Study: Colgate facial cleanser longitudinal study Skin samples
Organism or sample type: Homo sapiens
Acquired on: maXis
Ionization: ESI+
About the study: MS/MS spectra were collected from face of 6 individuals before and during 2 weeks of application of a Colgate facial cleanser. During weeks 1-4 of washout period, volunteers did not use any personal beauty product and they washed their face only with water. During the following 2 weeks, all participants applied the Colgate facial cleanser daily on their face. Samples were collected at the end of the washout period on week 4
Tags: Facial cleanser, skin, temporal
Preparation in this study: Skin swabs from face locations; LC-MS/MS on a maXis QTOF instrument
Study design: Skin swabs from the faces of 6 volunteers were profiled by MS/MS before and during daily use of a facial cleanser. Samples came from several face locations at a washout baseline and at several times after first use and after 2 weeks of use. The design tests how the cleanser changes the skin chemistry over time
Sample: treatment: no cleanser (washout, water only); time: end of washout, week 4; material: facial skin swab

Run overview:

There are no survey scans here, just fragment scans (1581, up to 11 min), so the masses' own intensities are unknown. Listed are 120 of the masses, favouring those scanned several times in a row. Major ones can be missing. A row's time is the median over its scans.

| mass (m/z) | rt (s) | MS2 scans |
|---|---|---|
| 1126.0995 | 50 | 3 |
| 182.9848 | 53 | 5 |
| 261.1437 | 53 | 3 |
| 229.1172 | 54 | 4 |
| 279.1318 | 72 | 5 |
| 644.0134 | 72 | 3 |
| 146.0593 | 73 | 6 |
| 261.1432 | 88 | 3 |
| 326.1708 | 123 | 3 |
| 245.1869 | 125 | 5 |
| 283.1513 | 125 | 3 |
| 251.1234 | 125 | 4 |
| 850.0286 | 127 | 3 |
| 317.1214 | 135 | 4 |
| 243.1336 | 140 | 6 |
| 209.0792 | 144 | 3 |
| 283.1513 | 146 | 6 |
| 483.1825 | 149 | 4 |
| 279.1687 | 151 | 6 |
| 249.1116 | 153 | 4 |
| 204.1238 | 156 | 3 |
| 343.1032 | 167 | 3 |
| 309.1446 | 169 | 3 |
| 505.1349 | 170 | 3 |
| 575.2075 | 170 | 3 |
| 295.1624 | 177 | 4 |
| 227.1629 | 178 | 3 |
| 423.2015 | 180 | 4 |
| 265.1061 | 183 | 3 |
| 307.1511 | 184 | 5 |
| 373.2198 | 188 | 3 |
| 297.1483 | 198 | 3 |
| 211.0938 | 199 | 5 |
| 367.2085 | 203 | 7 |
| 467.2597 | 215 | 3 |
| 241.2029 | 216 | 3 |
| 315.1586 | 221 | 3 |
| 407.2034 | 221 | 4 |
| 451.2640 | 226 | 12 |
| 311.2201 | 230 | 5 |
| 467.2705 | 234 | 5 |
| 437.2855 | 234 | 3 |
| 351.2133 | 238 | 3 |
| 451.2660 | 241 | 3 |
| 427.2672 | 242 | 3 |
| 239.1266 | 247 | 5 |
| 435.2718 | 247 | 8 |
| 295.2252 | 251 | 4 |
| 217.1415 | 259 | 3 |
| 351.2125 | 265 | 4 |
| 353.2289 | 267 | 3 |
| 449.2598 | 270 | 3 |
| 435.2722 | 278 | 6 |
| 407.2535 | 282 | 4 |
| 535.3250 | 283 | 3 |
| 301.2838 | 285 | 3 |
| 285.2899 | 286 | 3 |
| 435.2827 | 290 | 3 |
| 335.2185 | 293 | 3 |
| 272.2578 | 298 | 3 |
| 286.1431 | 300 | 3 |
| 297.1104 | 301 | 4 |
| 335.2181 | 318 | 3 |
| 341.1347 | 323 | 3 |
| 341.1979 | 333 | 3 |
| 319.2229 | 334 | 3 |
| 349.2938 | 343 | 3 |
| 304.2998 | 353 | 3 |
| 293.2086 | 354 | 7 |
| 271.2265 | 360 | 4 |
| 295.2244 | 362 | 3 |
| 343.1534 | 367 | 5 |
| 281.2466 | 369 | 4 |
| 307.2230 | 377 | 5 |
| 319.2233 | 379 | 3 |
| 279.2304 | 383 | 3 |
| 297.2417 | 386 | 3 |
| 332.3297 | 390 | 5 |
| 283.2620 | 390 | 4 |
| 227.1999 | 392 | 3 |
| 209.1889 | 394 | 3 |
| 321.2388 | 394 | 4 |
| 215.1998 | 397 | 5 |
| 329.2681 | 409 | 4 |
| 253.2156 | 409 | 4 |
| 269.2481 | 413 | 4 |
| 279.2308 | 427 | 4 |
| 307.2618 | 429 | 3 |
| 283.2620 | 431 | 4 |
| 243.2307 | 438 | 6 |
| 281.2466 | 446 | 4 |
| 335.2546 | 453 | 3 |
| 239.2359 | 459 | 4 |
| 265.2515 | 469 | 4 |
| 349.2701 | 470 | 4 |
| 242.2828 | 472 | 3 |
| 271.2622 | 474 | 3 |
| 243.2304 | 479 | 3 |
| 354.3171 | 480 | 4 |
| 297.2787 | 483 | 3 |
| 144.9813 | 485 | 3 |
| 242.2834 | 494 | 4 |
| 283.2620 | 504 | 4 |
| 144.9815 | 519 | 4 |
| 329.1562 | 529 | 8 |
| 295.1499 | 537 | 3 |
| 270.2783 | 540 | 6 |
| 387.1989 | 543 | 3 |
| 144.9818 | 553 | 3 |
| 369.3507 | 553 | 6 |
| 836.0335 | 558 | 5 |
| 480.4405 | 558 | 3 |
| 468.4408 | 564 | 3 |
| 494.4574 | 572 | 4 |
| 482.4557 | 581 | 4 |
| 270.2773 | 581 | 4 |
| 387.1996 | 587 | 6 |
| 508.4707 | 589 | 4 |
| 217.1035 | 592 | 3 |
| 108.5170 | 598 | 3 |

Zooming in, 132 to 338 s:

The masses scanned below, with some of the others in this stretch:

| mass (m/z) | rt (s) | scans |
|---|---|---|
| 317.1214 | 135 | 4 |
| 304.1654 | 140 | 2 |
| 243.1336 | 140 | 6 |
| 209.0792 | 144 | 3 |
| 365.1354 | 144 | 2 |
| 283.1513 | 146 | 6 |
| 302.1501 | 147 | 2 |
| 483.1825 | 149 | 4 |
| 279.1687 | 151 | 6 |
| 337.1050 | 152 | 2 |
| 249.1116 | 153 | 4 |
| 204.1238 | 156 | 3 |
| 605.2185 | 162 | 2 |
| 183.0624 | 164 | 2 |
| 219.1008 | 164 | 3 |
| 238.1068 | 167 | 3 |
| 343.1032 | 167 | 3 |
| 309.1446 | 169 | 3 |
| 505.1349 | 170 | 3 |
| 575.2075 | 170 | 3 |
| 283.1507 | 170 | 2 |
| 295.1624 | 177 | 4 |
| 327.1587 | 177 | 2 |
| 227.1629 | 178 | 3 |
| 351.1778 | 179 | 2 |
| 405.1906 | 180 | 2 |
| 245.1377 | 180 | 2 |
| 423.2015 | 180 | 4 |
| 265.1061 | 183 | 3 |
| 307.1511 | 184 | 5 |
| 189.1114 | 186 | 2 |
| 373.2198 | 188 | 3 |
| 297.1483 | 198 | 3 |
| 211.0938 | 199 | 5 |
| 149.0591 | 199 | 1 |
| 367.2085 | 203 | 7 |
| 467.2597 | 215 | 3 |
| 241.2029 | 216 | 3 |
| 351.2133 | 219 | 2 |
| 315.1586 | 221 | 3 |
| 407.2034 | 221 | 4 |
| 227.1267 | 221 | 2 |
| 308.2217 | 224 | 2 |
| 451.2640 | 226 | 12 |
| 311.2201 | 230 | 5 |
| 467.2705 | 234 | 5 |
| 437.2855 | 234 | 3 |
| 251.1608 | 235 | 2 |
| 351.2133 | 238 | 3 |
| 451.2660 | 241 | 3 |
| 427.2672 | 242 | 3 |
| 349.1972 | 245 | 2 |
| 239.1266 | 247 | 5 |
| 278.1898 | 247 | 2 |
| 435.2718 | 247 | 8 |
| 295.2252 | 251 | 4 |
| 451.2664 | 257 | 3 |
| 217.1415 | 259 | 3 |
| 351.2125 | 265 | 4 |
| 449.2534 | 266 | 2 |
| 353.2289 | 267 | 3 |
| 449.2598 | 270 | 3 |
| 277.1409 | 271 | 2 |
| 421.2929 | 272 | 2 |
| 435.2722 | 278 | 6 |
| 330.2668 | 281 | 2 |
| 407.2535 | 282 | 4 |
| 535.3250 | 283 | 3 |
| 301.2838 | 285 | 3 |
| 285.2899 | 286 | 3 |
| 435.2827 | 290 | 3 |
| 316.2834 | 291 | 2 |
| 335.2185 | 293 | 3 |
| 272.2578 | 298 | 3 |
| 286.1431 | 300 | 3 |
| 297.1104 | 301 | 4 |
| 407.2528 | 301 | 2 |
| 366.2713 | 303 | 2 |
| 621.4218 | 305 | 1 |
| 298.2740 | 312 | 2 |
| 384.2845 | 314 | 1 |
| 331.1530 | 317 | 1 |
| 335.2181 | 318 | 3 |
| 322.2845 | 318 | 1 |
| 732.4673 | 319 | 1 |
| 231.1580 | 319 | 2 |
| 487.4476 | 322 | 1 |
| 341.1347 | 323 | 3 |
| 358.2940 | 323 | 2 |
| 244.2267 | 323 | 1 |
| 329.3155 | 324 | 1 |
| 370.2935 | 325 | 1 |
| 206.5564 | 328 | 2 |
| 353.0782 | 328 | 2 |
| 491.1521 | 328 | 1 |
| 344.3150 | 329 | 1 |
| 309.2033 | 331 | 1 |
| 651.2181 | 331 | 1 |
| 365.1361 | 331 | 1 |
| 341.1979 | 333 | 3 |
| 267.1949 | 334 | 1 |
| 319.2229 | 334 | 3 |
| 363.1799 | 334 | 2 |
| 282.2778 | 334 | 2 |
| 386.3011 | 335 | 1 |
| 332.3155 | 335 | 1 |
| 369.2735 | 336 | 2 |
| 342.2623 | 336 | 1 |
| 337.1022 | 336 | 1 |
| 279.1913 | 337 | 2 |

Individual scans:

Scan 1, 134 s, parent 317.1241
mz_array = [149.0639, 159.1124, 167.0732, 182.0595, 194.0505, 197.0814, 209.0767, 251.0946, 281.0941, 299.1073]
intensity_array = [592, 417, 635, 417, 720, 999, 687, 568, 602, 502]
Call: Tentative composition C14H21O8+. A better scan would help confirm this. Much of the strong signal is not assigned to this ion.

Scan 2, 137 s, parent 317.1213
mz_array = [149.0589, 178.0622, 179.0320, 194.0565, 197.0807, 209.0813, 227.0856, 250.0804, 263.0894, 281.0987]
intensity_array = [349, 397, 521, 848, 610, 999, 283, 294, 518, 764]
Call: Ion formula C14H21O8+; adduct and structure open. A better scan would help confirm this.

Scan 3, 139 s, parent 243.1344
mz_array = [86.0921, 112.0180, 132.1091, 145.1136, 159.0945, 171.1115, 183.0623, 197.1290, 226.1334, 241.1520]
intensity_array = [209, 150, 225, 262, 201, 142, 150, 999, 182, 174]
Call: Losses from the precursor: CH2O2 to 197.1290. Formula candidates: C11H19N2O4+, score 0.36.

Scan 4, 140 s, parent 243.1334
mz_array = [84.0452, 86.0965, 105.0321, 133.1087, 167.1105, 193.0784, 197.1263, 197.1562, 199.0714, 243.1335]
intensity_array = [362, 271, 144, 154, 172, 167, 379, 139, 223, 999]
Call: C11H19N2O4+; most likely C11H18N2O4 as [M+H]+. No structure assigned.

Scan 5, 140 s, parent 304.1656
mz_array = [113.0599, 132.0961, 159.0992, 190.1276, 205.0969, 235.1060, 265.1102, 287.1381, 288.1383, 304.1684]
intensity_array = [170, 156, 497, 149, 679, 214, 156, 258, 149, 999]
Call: Losses from the precursor: NH3 to 287.1381. Formula candidates: C16H22N3O3+, score 0.89. The first would be C16H21N3O3 as [M+H]+. If C16H22N3O3+: assigned product ions: 287.1381 C16H19N2O3+, 235.1060 C12H15N2O3+, 205.0969 C11H13N2O2+, 113.0599 C6H9O2+.

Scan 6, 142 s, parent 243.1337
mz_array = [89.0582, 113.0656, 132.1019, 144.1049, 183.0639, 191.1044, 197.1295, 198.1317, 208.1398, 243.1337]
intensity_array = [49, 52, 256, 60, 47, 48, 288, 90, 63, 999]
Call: C11H19N2O4+; most likely C11H18N2O4 as [M+H]+. No structure assigned. Confidence 0.85. Likely class: Carboxylic acids and derivatives.
Candidates for C11H18N2O4 [M+H]+, with the chance of each:
- Pyroglutamylleucine, CC(C)CC(NC(=O)C1CCC(=O)N1)C(=O)O: 0.37
- PyroglutamylIsoleucine, CCC(C)C(NC(=O)C1CCC(=O)N1)C(=O)O: 0.10
- 2-[(5-oxopyrrolidine-2-carbonyl)amino]hexanoic acid, CCCCC(NC(=O)C1CCC(=O)N1)C(=O)O: 0.06
- CCC(C)C(NC(=O)C1CNC(=O)C1)C(=O)O: 0.03
- not listed: 0.44
Peaks:
- 132.1019 = C6H14NO2+
- 183.0639 = C9H11O4+
- 197.1295 = C10H17N2O2+
- 243.1337 = C11H19N2O4+ (precursor)

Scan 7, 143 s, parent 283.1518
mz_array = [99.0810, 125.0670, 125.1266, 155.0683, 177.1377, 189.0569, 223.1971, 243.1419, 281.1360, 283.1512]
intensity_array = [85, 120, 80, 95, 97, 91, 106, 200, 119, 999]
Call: Tentative composition C15H23O5+. A better scan would help confirm this.

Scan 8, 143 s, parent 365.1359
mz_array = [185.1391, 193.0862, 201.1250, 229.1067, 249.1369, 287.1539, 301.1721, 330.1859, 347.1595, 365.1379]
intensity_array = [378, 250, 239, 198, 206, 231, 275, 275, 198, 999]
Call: Ion formula C20H22NaO5+; adduct and structure open. This ion alone may not settle the call. Much of the strong signal is not assigned to this ion.

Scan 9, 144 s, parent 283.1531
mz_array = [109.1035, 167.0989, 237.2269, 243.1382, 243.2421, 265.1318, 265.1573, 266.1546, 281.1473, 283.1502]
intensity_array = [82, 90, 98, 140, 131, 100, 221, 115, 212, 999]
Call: Unassigned.

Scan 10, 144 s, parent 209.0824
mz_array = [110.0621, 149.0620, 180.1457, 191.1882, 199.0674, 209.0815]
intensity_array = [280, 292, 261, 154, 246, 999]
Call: Tentative composition C11H13O4+. A better scan would help confirm this.

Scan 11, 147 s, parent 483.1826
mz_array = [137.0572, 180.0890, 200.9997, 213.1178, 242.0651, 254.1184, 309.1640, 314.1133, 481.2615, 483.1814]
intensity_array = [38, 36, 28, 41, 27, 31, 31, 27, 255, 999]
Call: Ion formula C21H32NaO11+; adduct and structure open. This ion alone may not settle the call.

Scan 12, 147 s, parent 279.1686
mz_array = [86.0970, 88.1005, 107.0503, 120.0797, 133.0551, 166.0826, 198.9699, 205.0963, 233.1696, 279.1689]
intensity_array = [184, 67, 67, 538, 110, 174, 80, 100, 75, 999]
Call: C15H23N2O3+; most likely C15H22N2O3 as [M+H]+. No structure assigned. Confidence 0.90. Likely class: Carboxylic acids and derivatives.
Candidates for C15H22N2O3 [M+H]+, with the chance of each:
- H-Leu-Phe-OH, CC(C)CC(N)C(=O)NC(Cc1ccccc1)C(=O)O: 0.18
- H-Ile-Phe, CCC(C)C(N)C(=O)NC(Cc1ccccc1)C(=O)O: 0.06
- not listed: 0.76
Peaks:
- 86.0970 = C5H12N+
- 107.0503 = C7H7O+
- 120.0797 = C8H10N+
- 205.0963 = C11H13N2O2+
- 279.1689 = C15H23N2O3+ (precursor)

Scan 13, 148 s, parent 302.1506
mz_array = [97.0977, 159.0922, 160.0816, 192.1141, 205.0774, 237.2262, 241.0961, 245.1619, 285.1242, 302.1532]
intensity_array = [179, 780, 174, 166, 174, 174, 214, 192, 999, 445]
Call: Tentatively trp-pro, NC(Cc1c[nH]c2ccccc12)C(=O)N1CCCC1C(=O)O or a related isomer (C16H19N3O3, [M+H]+). Confidence 0.54.
Peaks:
- 159.0922 = C10H11N2+
- 205.0774 = C14H9N2+
- 241.0961 = C14H13N2O2+
- 285.1242 = C16H17N2O3+

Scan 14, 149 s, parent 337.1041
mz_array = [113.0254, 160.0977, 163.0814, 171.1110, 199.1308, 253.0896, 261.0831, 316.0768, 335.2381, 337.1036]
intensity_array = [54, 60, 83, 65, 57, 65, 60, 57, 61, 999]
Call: Tentative composition C15H22KO6+. This ion alone may not settle the call.

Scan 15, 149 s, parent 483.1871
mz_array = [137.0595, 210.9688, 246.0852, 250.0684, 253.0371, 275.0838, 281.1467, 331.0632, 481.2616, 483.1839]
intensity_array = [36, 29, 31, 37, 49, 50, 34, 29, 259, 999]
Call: Tentative composition C21H32NaO11+. This ion alone may not settle the call.

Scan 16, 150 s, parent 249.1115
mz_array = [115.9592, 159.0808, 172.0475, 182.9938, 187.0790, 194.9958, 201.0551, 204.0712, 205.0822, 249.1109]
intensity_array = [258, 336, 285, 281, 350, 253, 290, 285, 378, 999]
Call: Tentative composition C14H17O4+. A better scan would help confirm this. Much of the strong signal is not assigned to this ion.

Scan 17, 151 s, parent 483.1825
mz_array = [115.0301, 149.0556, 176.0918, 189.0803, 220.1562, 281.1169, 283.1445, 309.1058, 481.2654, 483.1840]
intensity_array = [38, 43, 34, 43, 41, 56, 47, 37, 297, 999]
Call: Ion formula C21H32NaO11+; adduct and structure open. This ion alone may not settle the call.

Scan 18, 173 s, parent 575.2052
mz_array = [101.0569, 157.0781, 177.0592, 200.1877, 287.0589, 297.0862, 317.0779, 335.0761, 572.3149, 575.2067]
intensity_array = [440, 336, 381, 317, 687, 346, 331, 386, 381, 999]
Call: Tentative composition C27H36NaO12+. A better scan would help confirm this. Confidence 0.74.
Peaks:
- 287.0589 = C8H15O11+
- 335.0761 = C16H15O8+
- 575.2067 = C27H36NaO12+ (precursor)

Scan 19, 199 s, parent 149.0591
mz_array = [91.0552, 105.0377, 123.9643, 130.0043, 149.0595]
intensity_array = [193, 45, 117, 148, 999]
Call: Tentative composition C9H9O2+. May be an in-source fragment.

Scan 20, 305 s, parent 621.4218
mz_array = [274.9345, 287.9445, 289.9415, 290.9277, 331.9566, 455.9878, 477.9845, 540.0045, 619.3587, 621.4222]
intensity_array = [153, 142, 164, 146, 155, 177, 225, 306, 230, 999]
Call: Tentative composition C30H62NaO11+. This ion alone may not settle the call. Much of the strong signal is not assigned to this ion.

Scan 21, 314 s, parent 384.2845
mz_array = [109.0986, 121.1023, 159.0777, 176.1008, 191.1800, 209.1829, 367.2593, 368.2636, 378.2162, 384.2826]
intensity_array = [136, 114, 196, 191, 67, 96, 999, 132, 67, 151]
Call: Ion formula C20H38N3O4+; adduct and structure open. A better scan would help confirm this. Confidence 0.91.
Peaks:
- 121.1023 = C9H13+
- 191.1800 = C14H23+
- 367.2593 = C20H35N2O4+
- 384.2826 = C20H38N3O4+ (precursor)

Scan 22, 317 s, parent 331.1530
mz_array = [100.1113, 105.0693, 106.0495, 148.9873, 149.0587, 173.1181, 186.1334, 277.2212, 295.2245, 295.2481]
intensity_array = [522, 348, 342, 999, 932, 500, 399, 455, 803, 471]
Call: Small ions: 106.0495 C3H8NO3+, 100.1113 C6H14N+.

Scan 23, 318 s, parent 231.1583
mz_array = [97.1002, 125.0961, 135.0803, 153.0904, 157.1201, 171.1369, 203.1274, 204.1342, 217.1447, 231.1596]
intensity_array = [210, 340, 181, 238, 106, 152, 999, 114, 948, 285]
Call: Tentatively 9-O-ethyl 1-O-methyl nonanedioate, CCOC(=O)CCCCCCCC(=O)OC (C12H22O4, [M+H]+). Confidence 0.63. Likely class: Fatty Acyls.
Candidates for C12H22O4 [M+H]+, with the chance of each:
- 9-O-ethyl 1-O-methyl nonanedioate, CCOC(=O)CCCCCCCC(=O)OC: 0.63
- not listed: 0.37
Peaks:
- 97.1002 = C7H13+
- 125.0961 = C8H13O+
- 135.0803 = C9H11O+
- 153.0904 = C9H13O2+
- 171.1369 = C10H19O2+
- 203.1274 = C10H19O4+
- 217.1447 = C11H21O4+
- 231.1596 = C12H23O4+ (precursor)

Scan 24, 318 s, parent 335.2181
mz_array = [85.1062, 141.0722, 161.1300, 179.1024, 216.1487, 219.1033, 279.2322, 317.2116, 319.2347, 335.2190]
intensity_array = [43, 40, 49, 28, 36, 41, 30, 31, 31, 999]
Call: Tentative composition C20H31O4+. A better scan would help confirm this.

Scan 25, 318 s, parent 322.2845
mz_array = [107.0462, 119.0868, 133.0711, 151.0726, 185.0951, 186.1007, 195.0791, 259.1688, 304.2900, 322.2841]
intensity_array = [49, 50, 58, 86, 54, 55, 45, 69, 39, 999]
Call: Ion formula C19H36N3O+; adduct and structure open. A better scan would help confirm this.

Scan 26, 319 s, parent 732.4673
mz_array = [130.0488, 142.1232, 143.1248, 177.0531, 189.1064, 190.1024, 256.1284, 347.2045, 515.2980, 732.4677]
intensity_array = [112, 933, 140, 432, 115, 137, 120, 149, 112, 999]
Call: C41H66NO10+; most likely C41H65NO10 as [M+H]+. No structure assigned. Confidence 0.75.
Candidates for C41H65NO10 [M+H]+, with the chance of each:
- CCC1CCCC(OC2CCC(N(C)C)C(C)O2)C(C)C(=O)C2=CC3C(C=CC4CC(OC5OC(C)C(OC)C(OC)C5CO)CC43)C2CC(=O)O1: 0.19
- Spinosyn A, CCC1CCCC(OC2CCC(N(C)C)C(C)O2)C(C)C(=O)C2=CC3C(C=CC4CC(OC5OC(C)C(OC)C(OC)C5OC)CC43)C2CC(=O)O1: 0.16
- Spinosyn L, CCC1CCCC(OC2CCC(N(C)C)C(C)O2)C(C)C(=O)C2=CC3C(C=C(C)C4CC(OC5OC(C)C(OC)C(O)C5OC)CC43)C2CC(=O)O1: 0.15
- CCC1CCCC(OC2CCC(N(C)C)C(C)O2)C(C)C(=O)C2=CC3C(C=C(C)C4CC(OC5OC(C)C(OC)C(OC)C5O)CC43)C2CC(=O)O1: 0.04
- not listed: 0.46
Peaks:
- 130.0488 = C5H8NO3+
- 142.1232 = C8H16NO+
- 177.0531 = C10H9O3+
- 347.2045 = C17H31O7+
- 515.2980 = C30H43O7+
- 732.4677 = C41H66NO10+ (precursor)

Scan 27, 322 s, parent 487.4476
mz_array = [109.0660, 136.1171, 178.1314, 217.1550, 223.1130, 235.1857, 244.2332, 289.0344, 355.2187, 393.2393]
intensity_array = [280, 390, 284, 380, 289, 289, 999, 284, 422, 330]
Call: Ion formula C28H59N2O4+; adduct and structure open. A better scan would help confirm this. Much of the strong signal is not assigned to this ion.

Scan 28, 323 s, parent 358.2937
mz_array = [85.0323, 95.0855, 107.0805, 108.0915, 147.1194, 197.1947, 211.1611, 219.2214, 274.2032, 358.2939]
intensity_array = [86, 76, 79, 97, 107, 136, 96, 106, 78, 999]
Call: Tentative composition C20H40NO4+. A better scan would help confirm this.

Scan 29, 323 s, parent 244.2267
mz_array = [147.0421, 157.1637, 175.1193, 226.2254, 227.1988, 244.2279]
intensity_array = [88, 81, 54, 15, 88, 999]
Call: Ion formula C14H30NO2+; adduct and structure open.

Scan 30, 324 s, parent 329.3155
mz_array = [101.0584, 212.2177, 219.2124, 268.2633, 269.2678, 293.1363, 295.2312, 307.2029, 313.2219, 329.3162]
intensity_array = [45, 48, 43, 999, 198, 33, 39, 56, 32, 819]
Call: C19H41N2O2+; most likely C19H40N2O2 as [M+H]+. No structure assigned. A better scan would help confirm this. Confidence 0.90.
Candidates for C19H40N2O2 [M+H]+, with the chance of each:
- N,N-dimethyl-3-(tetradecanoylamino)propan-1-amine oxide, CCCCCCCCCCCCCC(=O)NCCC[N+](C)(C)[O-]: 0.42
- not listed: 0.58
Peaks:
- 101.0584 = C5H9O2+
- 268.2633 = C17H34NO+
- 329.3162 = C19H41N2O2+ (precursor)

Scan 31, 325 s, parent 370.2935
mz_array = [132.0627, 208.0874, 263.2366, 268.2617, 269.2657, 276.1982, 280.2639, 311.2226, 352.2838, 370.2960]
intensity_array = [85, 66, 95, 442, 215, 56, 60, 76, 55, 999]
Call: Tentative composition C21H40NO4+. Confidence 0.61.
Peaks:
- 263.2366 = C18H31O+
- 268.2617 = C17H34NO+
- 280.2639 = C18H34NO+
- 311.2226 = C18H31O4+
- 352.2838 = C21H38NO3+
- 370.2960 = C21H40NO4+ (precursor)

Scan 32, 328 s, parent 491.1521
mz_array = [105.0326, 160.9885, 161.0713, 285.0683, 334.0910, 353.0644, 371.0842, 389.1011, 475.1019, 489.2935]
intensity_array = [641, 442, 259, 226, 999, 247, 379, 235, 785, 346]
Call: Tentative composition C24H27O11+. A better scan would help confirm this. Much of the strong signal is not assigned to this ion.

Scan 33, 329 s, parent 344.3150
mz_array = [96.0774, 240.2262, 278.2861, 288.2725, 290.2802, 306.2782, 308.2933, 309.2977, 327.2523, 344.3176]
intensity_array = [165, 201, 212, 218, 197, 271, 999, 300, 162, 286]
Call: Ion formula C20H42NO3+; adduct and structure open.

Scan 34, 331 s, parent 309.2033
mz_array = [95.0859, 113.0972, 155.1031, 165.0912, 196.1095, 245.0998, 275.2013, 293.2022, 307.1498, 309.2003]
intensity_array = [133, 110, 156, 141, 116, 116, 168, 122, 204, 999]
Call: The ion at 155.1031 would be the monomer if this is a proton-bound dimer. Small ions: 113.0972 C7H13O+, 95.0859 C7H11+.

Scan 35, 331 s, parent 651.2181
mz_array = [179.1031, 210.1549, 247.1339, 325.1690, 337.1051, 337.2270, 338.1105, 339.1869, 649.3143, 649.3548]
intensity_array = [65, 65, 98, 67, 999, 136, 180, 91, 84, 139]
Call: Tentative composition C36H36NaO10+. Confidence 0.58.
Peaks:
- 179.1031 = C9H16NaO2+
- 247.1339 = C15H19O3+

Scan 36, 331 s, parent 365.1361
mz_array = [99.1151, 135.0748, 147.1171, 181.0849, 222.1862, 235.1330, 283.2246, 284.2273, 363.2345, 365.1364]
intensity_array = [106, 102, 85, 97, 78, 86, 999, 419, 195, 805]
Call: Tentative composition C20H22NaO5+. This ion alone may not settle the call. Much of the strong signal is not assigned to this ion.

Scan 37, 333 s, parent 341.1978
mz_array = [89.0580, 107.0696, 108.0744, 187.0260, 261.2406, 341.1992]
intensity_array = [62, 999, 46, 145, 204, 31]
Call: Tentatively 2-(2-undecoxyethoxy)ethyl hydrogen sulfate, CCCCCCCCCCCOCCOCCOS(=O)(=O)O or a related isomer (C15H32O6S, [M+H]+). Confidence 0.59. Likely class: Organic sulfuric acids and derivatives.
Peaks:
- 107.0696 = C4H11O3+
- 187.0260 = C4H11O6S+
- 261.2406 = C15H33O3+
- 341.1992 = C15H33O6S+ (precursor)

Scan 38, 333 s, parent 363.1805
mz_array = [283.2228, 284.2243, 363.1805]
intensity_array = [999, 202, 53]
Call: Appears at about the same time as scan 37, and the two masses fit one molecule, C15H32O6S, as [M+H]+ there and [M+Na]+ here. Tentatively 2-(2-undecoxyethoxy)ethyl hydrogen sulfate, CCCCCCCCCCCOCCOCCOS(=O)(=O)O or a related isomer (C15H32O6S, [M+Na]+). Confidence 0.54. Likely class: Organic sulfuric acids and derivatives. This ion alone may not settle the call.
Peaks:
- 283.2228 = C15H32NaO3+
- 363.1805 = C15H32NaO6S+ (precursor)

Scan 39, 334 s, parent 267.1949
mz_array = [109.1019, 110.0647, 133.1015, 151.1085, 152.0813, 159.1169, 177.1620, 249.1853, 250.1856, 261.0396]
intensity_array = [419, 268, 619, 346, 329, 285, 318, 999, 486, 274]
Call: C16H27O3+; most likely C16H26O3 as [M+H]+. No structure assigned. Confidence 0.72.
Candidates for C16H26O3 [M+H]+, with the chance of each:
- 5-Pentyl-2-furanheptanoic acid, CCCCCc1ccc(CCCCCCC(=O)O)o1: 0.05
- 5-oxo-2-[(E)-undec-2-enyl]oxolane-3-carbaldehyde, CCCCCCCCC=CCC1OC(=O)CC1C=O: 0.04
- FA 16:3+1O, CCC=CCC1C(=O)CCC1CCCCCC(=O)O: 0.04
- not listed: 0.87
Peaks:
- 109.1019 = C8H13+
- 133.1015 = C10H13+
- 177.1620 = C13H21+
- 249.1853 = C16H25O2+

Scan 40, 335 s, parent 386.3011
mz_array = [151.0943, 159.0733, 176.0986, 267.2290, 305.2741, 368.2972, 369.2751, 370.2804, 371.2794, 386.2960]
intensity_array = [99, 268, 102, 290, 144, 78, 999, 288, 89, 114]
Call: C20H40N3O4+; most likely C20H39N3O4 as [M+H]+. No structure assigned. A better scan would help confirm this. Confidence 0.70.
Peaks:
- 369.2751 = C20H37N2O4+

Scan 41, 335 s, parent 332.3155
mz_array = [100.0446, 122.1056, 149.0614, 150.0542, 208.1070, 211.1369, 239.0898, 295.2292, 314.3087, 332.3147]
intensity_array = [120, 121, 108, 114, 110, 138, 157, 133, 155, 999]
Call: Tentative composition C19H42NO3+. A better scan would help confirm this.

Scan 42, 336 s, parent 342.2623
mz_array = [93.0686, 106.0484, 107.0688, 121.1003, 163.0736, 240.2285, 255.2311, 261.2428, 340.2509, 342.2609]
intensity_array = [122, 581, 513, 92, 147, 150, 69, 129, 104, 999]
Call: Tentative composition C19H36NO4+. Confidence 0.65.
Peaks:
- 93.0686 = C7H9+
- 106.0484 = C3H8NO3+
- 107.0688 = C4H11O3+
- 121.1003 = C9H13+
- 255.2311 = C16H31O2+
- 261.2428 = C15H33O3+
- 342.2609 = C19H36NO4+ (precursor)

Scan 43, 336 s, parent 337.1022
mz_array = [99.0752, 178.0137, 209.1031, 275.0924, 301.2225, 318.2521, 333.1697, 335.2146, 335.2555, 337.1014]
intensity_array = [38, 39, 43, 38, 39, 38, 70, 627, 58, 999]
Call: Tentative composition C18H18NaO5+. This ion alone may not settle the call.

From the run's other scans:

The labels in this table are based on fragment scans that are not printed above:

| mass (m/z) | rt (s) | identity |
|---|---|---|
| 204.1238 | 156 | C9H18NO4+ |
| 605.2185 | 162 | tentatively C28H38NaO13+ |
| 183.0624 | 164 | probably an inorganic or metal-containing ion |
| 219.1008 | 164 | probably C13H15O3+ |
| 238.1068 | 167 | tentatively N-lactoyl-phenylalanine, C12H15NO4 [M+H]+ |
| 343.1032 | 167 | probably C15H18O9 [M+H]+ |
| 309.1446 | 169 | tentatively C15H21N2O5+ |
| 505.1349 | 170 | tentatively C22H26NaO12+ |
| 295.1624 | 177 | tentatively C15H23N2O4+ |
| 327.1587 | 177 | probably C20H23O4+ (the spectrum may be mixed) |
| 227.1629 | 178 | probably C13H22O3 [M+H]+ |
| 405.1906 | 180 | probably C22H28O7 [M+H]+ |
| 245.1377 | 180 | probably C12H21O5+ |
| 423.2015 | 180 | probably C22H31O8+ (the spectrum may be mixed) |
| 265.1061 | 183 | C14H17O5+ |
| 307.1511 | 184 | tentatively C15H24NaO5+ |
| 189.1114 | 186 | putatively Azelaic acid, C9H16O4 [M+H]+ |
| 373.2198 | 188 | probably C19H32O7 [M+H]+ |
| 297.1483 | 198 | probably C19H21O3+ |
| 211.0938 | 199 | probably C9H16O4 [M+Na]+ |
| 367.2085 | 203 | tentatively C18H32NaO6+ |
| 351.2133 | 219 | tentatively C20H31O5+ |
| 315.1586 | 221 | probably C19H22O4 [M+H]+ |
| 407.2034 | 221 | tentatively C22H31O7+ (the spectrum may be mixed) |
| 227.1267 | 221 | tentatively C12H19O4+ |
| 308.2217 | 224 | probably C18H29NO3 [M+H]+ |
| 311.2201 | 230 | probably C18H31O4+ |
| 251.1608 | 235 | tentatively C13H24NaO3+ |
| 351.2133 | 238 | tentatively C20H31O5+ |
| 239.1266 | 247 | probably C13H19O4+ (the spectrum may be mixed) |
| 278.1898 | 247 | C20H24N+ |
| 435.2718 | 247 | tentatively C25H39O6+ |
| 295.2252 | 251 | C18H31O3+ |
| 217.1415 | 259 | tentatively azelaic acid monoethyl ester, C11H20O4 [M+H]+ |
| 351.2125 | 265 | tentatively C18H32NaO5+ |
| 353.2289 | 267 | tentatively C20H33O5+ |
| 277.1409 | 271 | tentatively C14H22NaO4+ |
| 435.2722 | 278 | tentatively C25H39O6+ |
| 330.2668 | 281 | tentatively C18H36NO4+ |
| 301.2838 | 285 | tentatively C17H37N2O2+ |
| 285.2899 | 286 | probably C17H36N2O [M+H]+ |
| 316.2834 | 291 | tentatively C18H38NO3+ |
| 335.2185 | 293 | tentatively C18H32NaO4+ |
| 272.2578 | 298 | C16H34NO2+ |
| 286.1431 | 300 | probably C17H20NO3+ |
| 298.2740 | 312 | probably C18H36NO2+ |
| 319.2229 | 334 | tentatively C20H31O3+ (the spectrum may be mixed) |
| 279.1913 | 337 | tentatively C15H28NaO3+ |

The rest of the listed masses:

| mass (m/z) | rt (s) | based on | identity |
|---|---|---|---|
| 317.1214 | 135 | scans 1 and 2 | tentatively C14H21O8+ (the spectrum may be mixed) |
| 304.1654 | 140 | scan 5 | unassigned |
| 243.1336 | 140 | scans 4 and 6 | probably C11H18N2O4 [M+H]+ |
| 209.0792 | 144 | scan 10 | tentatively C11H13O4+ |
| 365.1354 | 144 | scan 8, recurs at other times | probably C20H22NaO5+ (the spectrum may be mixed) (perhaps background, or a peak's tail) |
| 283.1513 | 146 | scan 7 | tentatively C15H23O5+ |
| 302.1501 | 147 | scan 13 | tentatively trp-pro or an isomer, C16H19N3O3 [M+H]+ |
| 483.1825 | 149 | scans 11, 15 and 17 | probably C21H32NaO11+ |
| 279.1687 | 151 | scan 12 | probably C15H22N2O3 [M+H]+ |
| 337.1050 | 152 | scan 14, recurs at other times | tentatively C15H22KO6+ (perhaps background, or a peak's tail) |
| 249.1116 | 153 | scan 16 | tentatively C14H17O4+ (the spectrum may be mixed) |
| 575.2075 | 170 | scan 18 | tentatively C27H36NaO12+ |
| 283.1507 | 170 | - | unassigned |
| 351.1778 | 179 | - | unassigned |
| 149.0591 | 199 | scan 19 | tentatively C9H9O2+ |
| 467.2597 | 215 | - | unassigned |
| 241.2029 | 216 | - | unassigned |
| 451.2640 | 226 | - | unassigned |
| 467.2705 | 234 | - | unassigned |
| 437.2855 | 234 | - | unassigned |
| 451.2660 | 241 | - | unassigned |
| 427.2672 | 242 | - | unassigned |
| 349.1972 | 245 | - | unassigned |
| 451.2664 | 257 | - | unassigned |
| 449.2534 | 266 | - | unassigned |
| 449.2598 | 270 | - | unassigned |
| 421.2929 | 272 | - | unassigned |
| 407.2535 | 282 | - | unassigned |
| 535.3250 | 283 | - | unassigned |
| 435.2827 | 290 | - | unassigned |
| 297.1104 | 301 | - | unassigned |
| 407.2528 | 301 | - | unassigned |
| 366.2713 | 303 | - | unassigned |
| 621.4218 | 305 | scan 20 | tentatively C30H62NaO11+ (the spectrum may be mixed) |
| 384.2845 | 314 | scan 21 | probably C20H38N3O4+ |
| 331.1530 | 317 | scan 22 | unassigned |
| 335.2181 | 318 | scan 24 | tentatively C20H31O4+ |
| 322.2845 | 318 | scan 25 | probably C19H36N3O+ |
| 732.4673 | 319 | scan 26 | probably C41H65NO10 [M+H]+ |
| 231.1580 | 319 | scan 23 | tentatively 9-O-ethyl 1-O-methyl nonanedioate, C12H22O4 [M+H]+ |
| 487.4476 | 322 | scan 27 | probably C28H59N2O4+ (the spectrum may be mixed) |
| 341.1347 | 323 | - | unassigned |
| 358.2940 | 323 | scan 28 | tentatively C20H40NO4+ |
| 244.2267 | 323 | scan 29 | probably C14H30NO2+ |
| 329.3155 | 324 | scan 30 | probably C19H40N2O2 [M+H]+ |
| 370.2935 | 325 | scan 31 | tentatively C21H40NO4+ |
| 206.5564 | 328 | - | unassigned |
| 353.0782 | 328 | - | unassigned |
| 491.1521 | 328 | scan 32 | tentatively C24H27O11+ (the spectrum may be mixed) |
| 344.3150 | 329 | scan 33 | probably C20H42NO3+ |
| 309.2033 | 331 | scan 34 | unassigned |
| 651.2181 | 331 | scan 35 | tentatively C36H36NaO10+ |
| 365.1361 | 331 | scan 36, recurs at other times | tentatively C20H22NaO5+ (the spectrum may be mixed) (perhaps background, or a peak's tail) |
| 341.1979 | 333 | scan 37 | tentatively 2-(2-undecoxyethoxy)ethyl hydrogen sulfate or an isomer, C15H32O6S [M+H]+, usually a lab contaminant |
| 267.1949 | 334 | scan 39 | probably C16H26O3 [M+H]+ |
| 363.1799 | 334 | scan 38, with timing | probably [M+Na]+ of the molecule that gives 341.1979 (tentatively 2-(2-undecoxyethoxy)ethyl hydrogen sulfate or an isomer), usually a lab contaminant |
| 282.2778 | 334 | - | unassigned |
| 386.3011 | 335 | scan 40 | probably C20H39N3O4 [M+H]+ |
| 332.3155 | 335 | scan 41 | tentatively C19H42NO3+ |
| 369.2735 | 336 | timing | probably [M+H-NH3]+ of the molecule that gives 386.3011 (C20H39N3O4) |
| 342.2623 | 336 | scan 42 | tentatively C19H36NO4+ |
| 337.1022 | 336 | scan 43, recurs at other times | tentatively C18H18NaO5+ (perhaps background, or a peak's tail) |

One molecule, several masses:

- At 333 s, 2 masses probably come from one molecule, tentatively 2-(2-undecoxyethoxy)ethyl hydrogen sulfate or an isomer (C15H32O6S), usually a lab contaminant: 341.1979 [M+H]+ and 363.1799 [M+Na]+.
- At 335 s, 2 masses probably come from one molecule, C20H39N3O4: 386.3011 [M+H]+ and 369.2735 [M+H-NH3]+.